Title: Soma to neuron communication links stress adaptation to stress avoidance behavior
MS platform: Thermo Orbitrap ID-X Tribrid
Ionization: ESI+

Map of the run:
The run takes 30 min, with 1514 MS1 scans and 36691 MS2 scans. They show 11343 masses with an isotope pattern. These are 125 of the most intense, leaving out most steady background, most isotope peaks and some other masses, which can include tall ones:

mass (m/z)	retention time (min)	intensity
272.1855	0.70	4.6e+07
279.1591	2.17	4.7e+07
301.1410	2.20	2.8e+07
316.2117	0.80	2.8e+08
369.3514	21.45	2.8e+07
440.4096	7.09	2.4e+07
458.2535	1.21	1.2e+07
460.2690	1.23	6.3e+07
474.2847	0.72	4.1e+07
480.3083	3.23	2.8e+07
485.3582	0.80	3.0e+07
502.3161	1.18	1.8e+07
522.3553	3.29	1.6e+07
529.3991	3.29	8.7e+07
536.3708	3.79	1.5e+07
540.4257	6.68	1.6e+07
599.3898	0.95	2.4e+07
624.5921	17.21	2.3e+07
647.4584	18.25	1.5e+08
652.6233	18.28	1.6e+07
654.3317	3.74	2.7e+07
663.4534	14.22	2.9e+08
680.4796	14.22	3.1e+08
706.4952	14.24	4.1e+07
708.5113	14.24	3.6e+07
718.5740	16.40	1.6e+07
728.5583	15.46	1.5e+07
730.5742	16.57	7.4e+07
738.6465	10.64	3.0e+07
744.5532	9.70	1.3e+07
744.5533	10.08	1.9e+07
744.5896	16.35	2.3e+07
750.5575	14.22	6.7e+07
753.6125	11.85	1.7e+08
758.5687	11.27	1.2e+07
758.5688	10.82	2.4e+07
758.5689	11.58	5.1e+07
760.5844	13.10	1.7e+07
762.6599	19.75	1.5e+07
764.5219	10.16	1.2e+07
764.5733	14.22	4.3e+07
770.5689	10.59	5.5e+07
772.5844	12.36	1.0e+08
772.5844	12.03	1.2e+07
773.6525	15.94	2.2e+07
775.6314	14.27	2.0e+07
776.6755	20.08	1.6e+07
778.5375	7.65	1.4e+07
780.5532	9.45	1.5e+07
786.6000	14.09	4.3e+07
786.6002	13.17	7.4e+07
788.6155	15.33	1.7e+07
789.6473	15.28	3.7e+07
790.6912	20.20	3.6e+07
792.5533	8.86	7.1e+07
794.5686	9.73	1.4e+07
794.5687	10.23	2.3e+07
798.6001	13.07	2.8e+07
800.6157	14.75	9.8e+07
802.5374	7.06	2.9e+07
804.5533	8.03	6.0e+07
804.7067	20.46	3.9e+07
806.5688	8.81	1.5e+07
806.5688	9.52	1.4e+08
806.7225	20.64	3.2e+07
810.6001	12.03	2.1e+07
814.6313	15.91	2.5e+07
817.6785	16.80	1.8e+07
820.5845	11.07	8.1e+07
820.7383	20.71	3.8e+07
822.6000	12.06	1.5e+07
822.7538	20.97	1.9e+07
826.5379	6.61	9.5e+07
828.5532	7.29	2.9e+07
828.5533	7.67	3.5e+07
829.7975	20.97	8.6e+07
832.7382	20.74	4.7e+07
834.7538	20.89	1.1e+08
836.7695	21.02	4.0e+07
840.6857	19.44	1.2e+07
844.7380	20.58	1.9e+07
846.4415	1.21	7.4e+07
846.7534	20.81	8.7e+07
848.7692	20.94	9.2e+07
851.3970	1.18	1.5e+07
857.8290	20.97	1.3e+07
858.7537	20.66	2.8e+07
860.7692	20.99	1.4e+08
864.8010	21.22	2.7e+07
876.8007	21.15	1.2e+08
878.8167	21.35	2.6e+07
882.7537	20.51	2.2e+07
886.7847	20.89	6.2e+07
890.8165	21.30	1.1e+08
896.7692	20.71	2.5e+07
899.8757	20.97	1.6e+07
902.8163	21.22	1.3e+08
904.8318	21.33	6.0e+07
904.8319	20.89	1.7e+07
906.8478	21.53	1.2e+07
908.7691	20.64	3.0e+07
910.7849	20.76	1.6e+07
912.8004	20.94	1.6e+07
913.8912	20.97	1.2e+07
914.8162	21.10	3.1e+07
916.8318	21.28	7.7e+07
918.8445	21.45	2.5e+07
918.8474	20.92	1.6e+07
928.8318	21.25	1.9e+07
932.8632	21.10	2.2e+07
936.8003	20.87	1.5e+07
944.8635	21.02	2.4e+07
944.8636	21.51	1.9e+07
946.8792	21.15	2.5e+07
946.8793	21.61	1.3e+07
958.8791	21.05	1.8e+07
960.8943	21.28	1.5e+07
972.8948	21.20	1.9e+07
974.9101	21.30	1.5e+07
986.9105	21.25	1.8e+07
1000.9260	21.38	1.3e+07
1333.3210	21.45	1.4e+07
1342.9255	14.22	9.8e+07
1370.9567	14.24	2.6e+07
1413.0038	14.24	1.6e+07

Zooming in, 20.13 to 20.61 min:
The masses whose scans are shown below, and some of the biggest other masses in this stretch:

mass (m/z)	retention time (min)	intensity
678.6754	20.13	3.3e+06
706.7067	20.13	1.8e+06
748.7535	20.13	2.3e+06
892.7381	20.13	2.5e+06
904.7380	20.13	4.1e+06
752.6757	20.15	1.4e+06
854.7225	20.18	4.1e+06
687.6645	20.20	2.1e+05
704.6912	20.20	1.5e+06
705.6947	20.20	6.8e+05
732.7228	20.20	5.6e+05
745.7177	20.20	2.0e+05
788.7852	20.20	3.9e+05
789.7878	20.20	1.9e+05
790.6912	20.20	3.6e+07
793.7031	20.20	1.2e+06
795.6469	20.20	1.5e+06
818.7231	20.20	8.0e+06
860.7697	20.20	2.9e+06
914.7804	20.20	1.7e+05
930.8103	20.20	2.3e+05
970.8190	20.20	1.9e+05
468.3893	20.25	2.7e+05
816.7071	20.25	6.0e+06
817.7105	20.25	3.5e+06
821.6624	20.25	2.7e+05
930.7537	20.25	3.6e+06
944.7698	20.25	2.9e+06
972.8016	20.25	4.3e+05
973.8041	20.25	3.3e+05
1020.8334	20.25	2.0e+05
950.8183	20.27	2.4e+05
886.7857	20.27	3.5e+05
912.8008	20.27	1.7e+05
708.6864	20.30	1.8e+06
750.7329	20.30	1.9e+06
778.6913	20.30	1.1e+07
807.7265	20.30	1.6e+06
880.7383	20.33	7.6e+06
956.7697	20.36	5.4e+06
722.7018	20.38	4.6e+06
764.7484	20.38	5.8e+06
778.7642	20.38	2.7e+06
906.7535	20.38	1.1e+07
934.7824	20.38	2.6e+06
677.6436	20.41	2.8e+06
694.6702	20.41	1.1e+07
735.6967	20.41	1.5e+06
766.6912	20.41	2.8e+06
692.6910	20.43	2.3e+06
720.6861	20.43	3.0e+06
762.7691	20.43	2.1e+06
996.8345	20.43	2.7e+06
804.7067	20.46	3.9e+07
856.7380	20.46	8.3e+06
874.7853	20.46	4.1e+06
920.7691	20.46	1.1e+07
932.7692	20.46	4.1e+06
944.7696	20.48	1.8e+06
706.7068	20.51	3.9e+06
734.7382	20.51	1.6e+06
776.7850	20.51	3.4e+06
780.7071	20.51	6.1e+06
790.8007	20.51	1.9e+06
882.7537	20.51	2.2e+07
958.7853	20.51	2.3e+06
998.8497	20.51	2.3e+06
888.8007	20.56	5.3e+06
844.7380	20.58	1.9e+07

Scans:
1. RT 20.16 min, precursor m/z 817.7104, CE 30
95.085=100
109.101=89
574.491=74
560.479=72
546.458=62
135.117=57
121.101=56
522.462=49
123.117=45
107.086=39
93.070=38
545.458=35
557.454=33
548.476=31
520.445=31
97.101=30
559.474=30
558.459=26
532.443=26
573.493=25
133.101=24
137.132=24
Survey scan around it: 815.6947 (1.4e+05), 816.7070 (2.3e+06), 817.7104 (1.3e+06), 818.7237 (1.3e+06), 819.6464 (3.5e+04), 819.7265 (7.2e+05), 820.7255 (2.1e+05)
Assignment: Ion formula probably C51H94NO6+.

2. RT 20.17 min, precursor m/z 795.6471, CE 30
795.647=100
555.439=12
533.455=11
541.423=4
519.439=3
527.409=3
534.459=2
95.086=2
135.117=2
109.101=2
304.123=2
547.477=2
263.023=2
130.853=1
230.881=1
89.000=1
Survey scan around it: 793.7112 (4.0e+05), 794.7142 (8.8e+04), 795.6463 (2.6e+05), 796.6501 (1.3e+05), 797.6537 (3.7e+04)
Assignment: Ion formula probably C49H88NaO6+.

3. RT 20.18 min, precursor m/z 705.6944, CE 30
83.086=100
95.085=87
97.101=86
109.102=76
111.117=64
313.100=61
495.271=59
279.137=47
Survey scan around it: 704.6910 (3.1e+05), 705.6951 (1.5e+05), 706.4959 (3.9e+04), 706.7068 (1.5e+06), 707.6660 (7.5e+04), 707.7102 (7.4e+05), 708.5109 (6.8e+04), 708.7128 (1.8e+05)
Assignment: Ion formula probably C46H90NO3+. What was isolated is the M+1 isotope of that ion. Estimated probability 0.73.

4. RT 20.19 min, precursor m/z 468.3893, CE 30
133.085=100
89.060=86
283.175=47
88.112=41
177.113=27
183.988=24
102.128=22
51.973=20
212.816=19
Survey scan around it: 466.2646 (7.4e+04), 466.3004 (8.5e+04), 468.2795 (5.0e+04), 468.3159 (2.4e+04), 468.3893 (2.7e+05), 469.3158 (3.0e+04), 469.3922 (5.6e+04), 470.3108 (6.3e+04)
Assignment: Ion formula probably C24H54NO7+. Estimated probability 0.77. Class: Organooxygen compounds.

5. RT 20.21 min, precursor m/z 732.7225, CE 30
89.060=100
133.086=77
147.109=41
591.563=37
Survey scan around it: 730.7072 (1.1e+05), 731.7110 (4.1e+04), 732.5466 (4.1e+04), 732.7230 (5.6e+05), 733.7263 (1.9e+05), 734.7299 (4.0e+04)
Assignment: Ion formula probably C48H94NO3+. This ion alone may not settle the call. Estimated probability 0.65.

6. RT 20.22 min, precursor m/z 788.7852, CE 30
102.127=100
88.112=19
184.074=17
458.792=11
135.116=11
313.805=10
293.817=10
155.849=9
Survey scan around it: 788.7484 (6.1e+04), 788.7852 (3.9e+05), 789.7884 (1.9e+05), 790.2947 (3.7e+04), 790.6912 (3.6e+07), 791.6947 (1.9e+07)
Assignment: By mass alone: 102.127 C6H16N+, 88.112 C5H14N+. No formula scored well. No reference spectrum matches.

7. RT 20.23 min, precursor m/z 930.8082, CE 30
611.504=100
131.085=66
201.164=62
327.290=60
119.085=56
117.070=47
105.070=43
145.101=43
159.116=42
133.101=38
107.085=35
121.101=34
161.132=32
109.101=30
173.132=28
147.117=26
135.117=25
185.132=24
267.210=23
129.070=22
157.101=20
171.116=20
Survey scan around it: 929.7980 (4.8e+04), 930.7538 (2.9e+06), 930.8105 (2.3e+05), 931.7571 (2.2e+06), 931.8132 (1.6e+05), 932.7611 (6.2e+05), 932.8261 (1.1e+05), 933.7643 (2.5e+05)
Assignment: By mass alone: 145.101 C11H13+, 131.085 C10H11+, 119.085 C9H11+, 117.070 C9H9+, 105.070 C8H9+. No formula scored well. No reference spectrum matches. The spectrum may be mixed.

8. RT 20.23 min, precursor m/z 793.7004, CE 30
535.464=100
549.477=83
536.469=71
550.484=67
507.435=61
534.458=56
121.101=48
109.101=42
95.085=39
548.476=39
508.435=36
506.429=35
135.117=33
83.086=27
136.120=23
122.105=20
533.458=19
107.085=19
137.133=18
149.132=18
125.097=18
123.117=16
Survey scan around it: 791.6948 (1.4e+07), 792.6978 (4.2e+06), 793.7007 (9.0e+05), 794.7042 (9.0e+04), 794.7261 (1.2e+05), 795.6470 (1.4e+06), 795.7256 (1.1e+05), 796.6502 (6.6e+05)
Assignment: By mass alone: 135.117 C10H15+, 121.101 C9H13+, 109.101 C8H13+, 95.085 C7H11+, 83.086 C6H11+. No formula scored well. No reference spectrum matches.

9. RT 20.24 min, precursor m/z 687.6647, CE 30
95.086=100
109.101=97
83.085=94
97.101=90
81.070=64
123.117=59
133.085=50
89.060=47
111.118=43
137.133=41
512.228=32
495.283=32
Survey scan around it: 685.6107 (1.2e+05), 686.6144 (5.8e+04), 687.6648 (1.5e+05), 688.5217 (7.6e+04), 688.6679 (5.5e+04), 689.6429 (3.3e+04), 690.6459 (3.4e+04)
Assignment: Ion C46H87O3+, likely [M+H]+ of C46H86O3; structure open. Estimated probability 0.73.

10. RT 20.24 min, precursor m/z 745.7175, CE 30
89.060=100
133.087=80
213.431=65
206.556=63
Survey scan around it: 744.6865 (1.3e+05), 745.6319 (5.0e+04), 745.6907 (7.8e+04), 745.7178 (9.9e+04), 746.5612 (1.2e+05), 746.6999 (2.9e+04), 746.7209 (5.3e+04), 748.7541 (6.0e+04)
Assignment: Ion formula probably C48H93N2O3+. This ion alone may not settle the call. Estimated probability 0.58. The spectrum may be mixed.

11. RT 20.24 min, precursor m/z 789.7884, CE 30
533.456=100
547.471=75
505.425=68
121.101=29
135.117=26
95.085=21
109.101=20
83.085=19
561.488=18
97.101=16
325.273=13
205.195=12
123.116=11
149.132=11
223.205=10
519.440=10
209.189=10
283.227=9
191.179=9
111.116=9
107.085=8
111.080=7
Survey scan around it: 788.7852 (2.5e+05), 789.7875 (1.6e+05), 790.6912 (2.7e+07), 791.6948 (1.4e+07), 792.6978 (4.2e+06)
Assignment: By mass alone: 135.117 C10H15+, 121.101 C9H13+, 109.101 C8H13+, 95.085 C7H11+, 83.085 C6H11+. No formula scored well. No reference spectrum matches.

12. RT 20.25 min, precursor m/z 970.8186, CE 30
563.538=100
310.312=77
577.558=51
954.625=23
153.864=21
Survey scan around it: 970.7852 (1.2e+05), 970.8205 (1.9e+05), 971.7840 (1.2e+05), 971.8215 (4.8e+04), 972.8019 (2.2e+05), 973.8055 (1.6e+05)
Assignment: Ion formula probably C57H113NO8P+.

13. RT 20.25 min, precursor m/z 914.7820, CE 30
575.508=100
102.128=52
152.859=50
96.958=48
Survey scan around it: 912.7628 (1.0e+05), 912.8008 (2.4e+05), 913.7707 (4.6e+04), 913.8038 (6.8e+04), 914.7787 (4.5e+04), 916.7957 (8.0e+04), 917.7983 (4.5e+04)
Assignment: Ion formula probably C57H104NO7+. This scan alone may not settle the call.

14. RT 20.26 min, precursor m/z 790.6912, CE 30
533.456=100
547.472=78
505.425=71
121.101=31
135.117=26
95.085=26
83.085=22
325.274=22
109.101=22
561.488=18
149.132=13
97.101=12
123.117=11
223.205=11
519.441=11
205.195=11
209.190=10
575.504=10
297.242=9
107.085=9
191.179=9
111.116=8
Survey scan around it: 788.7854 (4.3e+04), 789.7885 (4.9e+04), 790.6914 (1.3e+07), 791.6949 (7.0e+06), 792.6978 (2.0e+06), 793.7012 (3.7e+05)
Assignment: [M+NH4]+ of TG 46:3, C49H88O6 (rule-based lipid annotation).

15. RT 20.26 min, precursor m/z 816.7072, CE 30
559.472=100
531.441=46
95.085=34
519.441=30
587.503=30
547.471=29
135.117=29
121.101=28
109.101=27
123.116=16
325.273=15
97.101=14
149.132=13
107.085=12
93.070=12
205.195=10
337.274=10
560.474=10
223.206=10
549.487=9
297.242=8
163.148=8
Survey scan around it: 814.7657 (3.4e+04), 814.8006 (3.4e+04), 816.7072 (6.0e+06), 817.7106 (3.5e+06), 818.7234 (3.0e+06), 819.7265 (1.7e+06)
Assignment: [M+NH4]+ of TG 48:4, C51H90O6 (rule-based lipid annotation).

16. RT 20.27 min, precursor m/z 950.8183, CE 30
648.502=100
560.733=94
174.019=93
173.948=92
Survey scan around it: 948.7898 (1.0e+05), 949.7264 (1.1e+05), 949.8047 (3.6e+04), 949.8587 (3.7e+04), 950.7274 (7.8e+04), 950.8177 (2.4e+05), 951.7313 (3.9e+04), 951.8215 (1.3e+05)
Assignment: Ion formula probably C61H108NO6+. This scan alone may not settle the call.

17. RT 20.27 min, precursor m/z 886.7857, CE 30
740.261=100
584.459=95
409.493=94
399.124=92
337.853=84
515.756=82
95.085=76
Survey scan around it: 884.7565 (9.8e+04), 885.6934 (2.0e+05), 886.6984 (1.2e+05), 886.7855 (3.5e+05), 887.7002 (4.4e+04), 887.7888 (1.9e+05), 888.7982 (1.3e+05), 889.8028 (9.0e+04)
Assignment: Ion formula probably C56H104NO6+.

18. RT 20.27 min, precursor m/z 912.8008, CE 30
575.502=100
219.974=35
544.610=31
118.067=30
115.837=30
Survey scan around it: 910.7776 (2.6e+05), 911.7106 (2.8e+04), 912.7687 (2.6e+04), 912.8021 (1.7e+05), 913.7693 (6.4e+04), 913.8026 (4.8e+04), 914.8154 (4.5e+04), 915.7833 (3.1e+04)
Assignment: Ion formula probably C58H106NO6+.

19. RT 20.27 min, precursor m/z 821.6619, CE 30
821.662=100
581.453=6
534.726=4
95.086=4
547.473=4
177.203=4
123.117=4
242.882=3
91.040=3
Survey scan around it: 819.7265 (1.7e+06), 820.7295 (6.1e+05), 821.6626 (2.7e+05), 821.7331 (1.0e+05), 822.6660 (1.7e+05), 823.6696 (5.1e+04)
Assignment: Appears at about the same time as scan 15, and the two masses fit one molecule, C51H90O6, as [M+NH4]+ there and [M+Na]+ here. So this ion is probably C51H90NaO6+.

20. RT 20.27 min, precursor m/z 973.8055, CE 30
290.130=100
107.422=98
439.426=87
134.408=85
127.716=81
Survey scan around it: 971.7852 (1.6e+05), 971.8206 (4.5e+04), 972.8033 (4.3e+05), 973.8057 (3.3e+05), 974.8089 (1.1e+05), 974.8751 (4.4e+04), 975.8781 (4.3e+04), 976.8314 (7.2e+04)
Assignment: Ion formula C63H106NO6+; adduct and structure open. What was isolated is the M+1 isotope of that ion.

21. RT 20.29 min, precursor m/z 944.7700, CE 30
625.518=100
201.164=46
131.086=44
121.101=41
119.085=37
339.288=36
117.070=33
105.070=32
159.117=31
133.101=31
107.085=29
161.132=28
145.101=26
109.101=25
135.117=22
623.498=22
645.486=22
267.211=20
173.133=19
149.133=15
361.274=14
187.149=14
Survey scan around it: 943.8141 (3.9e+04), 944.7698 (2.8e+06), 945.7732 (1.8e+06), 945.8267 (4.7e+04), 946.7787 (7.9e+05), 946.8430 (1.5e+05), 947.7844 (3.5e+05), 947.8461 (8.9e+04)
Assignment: Ion formula probably C61H102NO6+.

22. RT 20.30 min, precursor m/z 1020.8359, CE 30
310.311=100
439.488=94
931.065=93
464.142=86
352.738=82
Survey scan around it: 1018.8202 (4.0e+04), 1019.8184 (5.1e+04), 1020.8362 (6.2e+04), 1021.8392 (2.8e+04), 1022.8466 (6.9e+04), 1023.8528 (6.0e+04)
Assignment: Ion formula probably C61H115NO8P+. This scan alone may not settle the call.

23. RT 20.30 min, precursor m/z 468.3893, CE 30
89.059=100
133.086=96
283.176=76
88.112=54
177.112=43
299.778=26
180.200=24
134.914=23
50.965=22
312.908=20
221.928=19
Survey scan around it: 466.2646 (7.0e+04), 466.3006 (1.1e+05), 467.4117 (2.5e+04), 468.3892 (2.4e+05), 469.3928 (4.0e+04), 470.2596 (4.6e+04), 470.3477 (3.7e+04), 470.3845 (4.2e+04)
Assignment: Ion formula probably C24H54NO7+. Estimated probability 0.77. Class: Organooxygen compounds.

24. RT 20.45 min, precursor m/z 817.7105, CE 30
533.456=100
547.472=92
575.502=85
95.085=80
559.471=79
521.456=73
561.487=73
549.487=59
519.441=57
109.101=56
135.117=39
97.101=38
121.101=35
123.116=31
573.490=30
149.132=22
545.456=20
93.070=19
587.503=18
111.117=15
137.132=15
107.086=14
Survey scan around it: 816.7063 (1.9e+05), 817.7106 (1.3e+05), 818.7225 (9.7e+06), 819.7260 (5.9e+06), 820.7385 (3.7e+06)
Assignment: Ion formula probably C51H94NO6+.

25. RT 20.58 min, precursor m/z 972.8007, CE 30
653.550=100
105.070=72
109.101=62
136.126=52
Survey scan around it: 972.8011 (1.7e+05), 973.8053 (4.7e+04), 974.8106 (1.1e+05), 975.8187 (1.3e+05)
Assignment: Ion formula probably C63H106NO6+.

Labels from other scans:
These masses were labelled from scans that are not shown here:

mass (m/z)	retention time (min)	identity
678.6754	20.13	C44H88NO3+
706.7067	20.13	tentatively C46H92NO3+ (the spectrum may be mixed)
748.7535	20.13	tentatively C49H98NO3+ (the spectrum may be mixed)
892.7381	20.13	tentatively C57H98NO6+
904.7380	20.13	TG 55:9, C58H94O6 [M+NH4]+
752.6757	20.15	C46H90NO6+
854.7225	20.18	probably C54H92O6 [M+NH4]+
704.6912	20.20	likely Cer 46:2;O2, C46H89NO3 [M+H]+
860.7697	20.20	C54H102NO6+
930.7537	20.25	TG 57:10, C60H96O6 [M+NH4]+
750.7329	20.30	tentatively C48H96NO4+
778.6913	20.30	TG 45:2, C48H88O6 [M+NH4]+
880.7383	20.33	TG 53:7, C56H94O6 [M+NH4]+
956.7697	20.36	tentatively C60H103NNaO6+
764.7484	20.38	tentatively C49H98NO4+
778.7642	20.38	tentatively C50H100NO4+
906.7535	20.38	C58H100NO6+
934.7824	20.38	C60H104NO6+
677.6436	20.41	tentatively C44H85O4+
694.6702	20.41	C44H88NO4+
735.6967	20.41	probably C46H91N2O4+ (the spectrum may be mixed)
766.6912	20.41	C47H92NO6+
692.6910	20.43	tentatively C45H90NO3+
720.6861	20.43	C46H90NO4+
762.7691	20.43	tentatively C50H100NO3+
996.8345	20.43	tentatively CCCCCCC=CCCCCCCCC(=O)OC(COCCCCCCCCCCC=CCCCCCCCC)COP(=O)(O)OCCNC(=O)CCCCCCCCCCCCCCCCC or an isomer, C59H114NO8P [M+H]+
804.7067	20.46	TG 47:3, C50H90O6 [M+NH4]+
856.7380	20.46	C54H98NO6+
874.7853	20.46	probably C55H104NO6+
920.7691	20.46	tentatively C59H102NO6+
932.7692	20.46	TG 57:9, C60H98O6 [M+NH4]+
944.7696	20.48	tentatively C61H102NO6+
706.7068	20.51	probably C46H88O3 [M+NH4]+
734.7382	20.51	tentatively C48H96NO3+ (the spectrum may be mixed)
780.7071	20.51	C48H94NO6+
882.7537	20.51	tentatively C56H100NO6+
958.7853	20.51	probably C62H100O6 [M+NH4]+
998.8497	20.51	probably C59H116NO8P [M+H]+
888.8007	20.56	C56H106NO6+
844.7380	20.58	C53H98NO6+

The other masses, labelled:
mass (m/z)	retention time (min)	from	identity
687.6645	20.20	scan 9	probably C46H86O3 [M+H]+
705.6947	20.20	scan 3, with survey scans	probably an isotope peak of 704.6912
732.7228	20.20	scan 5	tentatively C48H94NO3+
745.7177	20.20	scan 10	tentatively C48H93N2O3+ (the spectrum may be mixed)
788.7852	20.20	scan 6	unlabelled
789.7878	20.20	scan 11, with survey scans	probably an isotope peak of 788.7852
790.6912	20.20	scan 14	TG 46:3, C49H88O6 [M+NH4]+
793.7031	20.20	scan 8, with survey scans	probably an isotope peak of 790.6912
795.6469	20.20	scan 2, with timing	probably [M+Na]+ of the molecule that gives 790.6912 (TG 46:3)
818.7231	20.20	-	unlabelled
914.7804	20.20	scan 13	tentatively C57H104NO7+
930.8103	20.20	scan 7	unlabelled
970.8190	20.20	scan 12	tentatively C57H113NO8P+
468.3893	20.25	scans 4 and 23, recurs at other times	tentatively C24H54NO7+ (perhaps background, or a peak's tail)
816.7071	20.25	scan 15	TG 48:4, C51H90O6 [M+NH4]+
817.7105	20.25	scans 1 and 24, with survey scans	probably an isotope peak of 816.7071
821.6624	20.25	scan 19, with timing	probably [M+Na]+ of the molecule that gives 816.7071 (TG 48:4)
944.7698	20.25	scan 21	tentatively C61H102NO6+
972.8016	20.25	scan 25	tentatively C63H106NO6+
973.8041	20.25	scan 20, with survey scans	probably an isotope peak of 972.8016
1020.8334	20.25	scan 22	tentatively C61H115NO8P+
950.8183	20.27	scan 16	tentatively C61H108NO6+
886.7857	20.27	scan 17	tentatively C56H104NO6+
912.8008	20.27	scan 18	tentatively C58H106NO6+
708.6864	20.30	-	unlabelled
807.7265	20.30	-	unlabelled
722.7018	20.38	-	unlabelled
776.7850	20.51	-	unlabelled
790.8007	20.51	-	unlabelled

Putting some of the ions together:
- At 20.20 min, 2 masses probably come from one molecule, TG 46:3 (C49H88O6): 790.6912 [M+NH4]+ and 795.6469 [M+Na]+.
- At 20.25 min, 2 masses probably come from one molecule, TG 48:4 (C51H90O6): 816.7071 [M+NH4]+ and 821.6624 [M+Na]+.